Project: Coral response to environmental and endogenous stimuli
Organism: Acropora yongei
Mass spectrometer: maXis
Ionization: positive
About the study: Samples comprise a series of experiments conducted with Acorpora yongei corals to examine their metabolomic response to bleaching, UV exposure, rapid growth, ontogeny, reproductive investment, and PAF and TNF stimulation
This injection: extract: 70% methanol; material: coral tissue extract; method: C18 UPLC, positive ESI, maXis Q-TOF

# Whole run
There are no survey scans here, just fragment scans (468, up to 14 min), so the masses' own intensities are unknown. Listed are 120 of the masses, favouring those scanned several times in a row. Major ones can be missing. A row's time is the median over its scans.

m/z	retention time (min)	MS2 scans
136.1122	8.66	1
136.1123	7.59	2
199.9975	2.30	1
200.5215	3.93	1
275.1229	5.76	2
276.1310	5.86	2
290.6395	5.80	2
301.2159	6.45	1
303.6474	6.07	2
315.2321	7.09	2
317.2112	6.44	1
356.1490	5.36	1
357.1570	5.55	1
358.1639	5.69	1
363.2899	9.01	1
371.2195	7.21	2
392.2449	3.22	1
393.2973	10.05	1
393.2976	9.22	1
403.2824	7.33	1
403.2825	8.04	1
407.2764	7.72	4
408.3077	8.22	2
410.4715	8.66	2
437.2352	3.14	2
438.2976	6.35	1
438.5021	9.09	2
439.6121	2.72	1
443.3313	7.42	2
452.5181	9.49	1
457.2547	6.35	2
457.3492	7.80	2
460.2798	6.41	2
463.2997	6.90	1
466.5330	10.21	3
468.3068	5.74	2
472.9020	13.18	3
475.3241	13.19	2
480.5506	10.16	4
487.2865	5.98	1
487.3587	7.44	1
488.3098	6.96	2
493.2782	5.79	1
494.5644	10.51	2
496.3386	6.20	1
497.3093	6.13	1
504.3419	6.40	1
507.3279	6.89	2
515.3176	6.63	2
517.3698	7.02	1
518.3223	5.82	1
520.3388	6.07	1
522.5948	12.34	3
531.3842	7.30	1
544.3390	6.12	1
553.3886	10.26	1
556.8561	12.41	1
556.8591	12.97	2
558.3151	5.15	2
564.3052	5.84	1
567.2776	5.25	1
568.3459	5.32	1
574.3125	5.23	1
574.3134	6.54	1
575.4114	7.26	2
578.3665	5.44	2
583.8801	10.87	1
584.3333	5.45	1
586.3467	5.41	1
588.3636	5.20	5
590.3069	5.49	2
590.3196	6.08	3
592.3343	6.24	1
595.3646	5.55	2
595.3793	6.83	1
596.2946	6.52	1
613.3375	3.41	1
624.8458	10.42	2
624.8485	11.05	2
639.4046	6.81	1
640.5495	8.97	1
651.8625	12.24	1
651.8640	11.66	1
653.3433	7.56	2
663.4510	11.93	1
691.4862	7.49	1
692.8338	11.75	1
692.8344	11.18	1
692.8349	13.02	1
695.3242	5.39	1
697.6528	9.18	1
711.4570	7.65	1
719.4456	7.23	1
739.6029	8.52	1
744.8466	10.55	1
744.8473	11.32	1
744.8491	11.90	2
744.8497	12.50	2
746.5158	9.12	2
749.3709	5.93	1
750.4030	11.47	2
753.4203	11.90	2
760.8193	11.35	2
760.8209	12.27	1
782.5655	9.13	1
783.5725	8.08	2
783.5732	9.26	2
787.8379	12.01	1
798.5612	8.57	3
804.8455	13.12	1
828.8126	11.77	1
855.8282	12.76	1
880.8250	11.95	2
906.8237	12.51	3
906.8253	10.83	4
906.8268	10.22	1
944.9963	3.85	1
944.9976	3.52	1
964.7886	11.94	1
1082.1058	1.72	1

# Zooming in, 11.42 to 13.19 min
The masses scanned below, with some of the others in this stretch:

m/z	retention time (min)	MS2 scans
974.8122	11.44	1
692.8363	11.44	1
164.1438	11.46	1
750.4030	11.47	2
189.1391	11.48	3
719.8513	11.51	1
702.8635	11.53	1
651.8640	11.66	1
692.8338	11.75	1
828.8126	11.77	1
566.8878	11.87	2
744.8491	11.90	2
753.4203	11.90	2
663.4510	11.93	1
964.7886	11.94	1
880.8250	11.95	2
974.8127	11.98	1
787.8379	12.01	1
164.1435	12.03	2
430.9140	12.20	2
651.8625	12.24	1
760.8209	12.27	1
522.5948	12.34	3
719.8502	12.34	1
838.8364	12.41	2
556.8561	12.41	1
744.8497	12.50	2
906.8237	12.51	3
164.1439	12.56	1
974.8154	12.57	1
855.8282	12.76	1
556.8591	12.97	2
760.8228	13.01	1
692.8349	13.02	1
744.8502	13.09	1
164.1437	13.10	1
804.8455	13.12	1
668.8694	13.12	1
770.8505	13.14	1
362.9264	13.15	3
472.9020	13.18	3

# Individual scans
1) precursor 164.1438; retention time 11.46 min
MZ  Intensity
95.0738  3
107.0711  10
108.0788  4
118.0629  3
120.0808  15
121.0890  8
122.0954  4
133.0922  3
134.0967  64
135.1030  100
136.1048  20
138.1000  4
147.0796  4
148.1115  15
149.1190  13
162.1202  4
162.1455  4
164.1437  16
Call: C11H18N+; most likely C11H17N as [M+H]+. No structure assigned. (p = 0.98). Likely class: Pyridines and derivatives.
Peaks: 164.1437 C11H18N+ (precursor); 148.1115 C10H14N+ loss of CH4; 134.0967 C9H12N+ loss of C2H6; 120.0808 C8H10N+ loss of C3H8

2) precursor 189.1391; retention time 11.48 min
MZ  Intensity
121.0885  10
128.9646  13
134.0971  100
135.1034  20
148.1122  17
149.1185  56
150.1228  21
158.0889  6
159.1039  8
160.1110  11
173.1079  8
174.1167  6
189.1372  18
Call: Composition C12H17N2+; not identified further. (p = 0.99).
Peaks: 189.1372 C12H17N2+ (precursor); 173.1079 C11H13N2+ loss of CH4; 160.1110 C11H14N+ loss of CH3N; 148.1122 C10H14N+ loss of C2H3N; 134.0971 C9H12N+ loss of C3H5N

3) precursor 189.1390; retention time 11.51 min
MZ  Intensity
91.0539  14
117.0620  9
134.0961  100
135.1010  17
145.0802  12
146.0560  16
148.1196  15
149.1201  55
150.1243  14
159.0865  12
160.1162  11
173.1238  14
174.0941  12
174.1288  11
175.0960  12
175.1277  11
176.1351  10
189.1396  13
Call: Ion formula probably C12H17N2+. (p = 0.64).
Peaks: 189.1396 C12H17N2+ (precursor); 134.0961 C9H12N+ loss of C3H5N; 91.0539 C7H7+ loss of C5H10N2

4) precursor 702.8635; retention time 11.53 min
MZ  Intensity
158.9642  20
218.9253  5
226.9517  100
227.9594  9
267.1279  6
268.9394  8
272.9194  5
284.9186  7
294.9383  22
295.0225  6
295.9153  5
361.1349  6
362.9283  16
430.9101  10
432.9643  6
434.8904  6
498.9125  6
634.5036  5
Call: Reads as salt cluster ion. A better scan would help confirm this. (p = 0.80)

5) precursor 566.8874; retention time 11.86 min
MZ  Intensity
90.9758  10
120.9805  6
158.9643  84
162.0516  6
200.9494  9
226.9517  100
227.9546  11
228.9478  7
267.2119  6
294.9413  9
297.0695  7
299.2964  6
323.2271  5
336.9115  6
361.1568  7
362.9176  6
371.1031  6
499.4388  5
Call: Reads as salt cluster ion. (p = 0.80)

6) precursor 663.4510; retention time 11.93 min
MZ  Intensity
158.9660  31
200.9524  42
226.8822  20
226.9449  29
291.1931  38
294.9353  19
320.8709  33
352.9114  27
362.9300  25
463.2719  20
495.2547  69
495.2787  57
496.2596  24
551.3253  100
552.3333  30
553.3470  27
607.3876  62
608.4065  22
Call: Composition C42H64O4P+; not identified further. A better scan would help confirm this. Much of the strong signal is not assigned to this ion.

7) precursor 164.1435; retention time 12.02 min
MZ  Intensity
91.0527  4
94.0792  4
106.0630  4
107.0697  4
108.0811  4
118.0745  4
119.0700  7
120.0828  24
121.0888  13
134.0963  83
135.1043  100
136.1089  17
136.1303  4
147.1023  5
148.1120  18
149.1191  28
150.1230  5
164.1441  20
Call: C11H18N+; most likely C11H17N as [M+H]+. No structure assigned. (p = 0.98).
Peaks: 164.1441 C11H18N+ (precursor); 148.1120 C10H14N+ loss of CH4; 134.0963 C9H12N+ loss of C2H6; 108.0811 C7H10N+ loss of C4H8; 91.0527 C7H7+ loss of C4H11N

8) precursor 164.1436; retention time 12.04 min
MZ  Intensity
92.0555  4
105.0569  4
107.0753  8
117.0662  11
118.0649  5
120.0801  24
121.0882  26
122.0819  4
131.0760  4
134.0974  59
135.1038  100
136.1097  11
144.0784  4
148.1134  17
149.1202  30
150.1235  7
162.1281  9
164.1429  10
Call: C11H18N+; most likely C11H17N as [M+H]+. No structure assigned. (p = 0.89).
Peaks: 164.1429 C11H18N+ (precursor); 148.1134 C10H14N+ loss of CH4; 134.0974 C9H12N+ loss of C2H6; 120.0801 C8H10N+ loss of C3H8

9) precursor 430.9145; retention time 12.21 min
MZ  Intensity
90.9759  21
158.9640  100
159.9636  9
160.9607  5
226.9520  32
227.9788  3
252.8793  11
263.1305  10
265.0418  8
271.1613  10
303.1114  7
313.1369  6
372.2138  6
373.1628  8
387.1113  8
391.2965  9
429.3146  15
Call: Reads as salt cluster ion. (p = 0.80)

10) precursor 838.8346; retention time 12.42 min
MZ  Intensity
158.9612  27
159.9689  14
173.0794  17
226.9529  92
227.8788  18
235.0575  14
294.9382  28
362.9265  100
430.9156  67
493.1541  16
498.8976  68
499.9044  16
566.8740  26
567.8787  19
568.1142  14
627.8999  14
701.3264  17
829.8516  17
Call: Reads as salt cluster ion. A better scan would help confirm this. (p = 0.58)

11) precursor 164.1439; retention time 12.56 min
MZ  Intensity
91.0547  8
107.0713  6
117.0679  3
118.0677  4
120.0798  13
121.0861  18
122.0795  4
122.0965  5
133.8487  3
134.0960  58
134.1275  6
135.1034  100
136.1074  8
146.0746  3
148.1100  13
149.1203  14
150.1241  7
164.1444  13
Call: C11H18N+; most likely C11H17N as [M+H]+. No structure assigned. (p = 0.98). Likely class: Pyridines and derivatives.
Peaks: 164.1444 C11H18N+ (precursor); 134.0960 C9H12N+ loss of C2H6; 122.0965 C8H12N+ loss of C3H6; 120.0798 C8H10N+ loss of C3H8; 91.0547 C7H7+ loss of C4H11N

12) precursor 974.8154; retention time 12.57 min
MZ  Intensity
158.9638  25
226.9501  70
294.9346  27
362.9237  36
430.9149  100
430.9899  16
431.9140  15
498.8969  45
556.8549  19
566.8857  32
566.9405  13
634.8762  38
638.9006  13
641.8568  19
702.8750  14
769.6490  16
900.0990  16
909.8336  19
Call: Ion formula probably C63H108NO6+. Much of the strong signal is not assigned to this ion.

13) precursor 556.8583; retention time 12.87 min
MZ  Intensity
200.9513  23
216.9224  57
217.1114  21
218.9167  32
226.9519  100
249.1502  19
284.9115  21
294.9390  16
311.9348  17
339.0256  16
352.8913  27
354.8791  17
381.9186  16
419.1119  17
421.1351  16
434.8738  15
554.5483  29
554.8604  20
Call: Reads as inorganic or metal-containing ion. A better scan would help confirm this. (p = 0.73)

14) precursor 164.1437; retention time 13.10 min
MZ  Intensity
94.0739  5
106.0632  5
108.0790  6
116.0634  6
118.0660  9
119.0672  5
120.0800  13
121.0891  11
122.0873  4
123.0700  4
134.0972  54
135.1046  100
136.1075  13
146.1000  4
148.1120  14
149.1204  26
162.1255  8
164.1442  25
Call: C11H18N+; most likely C11H17N as [M+H]+. No structure assigned. (p = 0.97). Likely class: Pyridines and derivatives.
Peaks: 164.1442 C11H18N+ (precursor); 148.1120 C10H14N+ loss of CH4; 134.0972 C9H12N+ loss of C2H6; 120.0800 C8H10N+ loss of C3H8; 108.0790 C7H10N+ loss of C4H8; 106.0632 C7H8N+ loss of C4H10

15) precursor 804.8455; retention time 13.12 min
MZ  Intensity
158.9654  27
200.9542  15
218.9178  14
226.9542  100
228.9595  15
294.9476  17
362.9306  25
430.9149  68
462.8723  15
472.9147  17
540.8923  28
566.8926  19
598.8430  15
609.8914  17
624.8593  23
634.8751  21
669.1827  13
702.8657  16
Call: Likely salt cluster ion: C11H9O19F6Na9K+. A better scan would help confirm this. (p = 0.63)

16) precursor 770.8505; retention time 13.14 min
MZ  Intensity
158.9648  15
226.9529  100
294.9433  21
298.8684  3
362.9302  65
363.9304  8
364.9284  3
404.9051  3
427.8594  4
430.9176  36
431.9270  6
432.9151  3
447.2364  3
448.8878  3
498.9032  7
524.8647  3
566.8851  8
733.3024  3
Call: Reads as salt cluster ion. (p = 0.90)

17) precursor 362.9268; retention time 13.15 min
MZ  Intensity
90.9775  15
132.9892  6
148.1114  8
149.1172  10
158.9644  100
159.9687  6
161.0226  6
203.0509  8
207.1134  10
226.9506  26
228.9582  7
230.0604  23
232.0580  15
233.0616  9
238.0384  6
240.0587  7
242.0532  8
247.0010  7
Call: Reads as salt cluster ion. A better scan would help confirm this. (p = 0.76)

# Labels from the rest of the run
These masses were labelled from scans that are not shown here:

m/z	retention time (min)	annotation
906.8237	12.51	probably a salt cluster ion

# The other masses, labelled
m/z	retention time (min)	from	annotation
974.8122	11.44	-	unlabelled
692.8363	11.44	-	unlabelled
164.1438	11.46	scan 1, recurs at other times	probably C11H17N [M+H]+ (perhaps background, or a peak's tail)
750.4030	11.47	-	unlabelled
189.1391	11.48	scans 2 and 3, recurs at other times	C12H17N2+ (perhaps background, or a peak's tail)
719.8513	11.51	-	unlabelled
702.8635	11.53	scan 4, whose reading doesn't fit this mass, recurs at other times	unlabelled (perhaps background, or a peak's tail)
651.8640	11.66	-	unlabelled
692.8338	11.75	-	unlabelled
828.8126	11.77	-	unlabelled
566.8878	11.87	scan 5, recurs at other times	probably a salt cluster ion (perhaps background, or a peak's tail)
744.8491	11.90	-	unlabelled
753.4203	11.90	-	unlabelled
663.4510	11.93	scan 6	probably C42H64O4P+ (the spectrum may be mixed)
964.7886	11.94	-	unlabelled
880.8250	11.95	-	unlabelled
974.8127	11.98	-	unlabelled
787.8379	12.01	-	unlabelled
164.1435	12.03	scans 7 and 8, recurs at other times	probably C11H17N [M+H]+ (perhaps background, or a peak's tail)
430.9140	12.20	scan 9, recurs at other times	probably a salt cluster ion (perhaps background, or a peak's tail)
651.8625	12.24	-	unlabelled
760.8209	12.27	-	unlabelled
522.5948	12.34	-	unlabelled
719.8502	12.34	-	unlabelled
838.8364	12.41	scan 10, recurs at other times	probably a salt cluster ion (perhaps background, or a peak's tail)
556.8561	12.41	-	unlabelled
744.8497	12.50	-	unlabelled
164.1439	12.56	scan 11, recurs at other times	probably C11H17N [M+H]+ (perhaps background, or a peak's tail)
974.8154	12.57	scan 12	tentatively C63H108NO6+ (the spectrum may be mixed)
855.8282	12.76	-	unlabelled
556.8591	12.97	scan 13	probably an inorganic or metal-containing ion
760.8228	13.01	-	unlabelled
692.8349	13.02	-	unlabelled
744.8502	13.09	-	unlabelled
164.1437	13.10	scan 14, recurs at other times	probably C11H17N [M+H]+ (perhaps background, or a peak's tail)
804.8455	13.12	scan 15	probably a salt cluster ion
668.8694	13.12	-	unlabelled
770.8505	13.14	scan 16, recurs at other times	probably a salt cluster ion (perhaps background, or a peak's tail)
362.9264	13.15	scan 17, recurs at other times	probably a salt cluster ion (perhaps background, or a peak's tail)
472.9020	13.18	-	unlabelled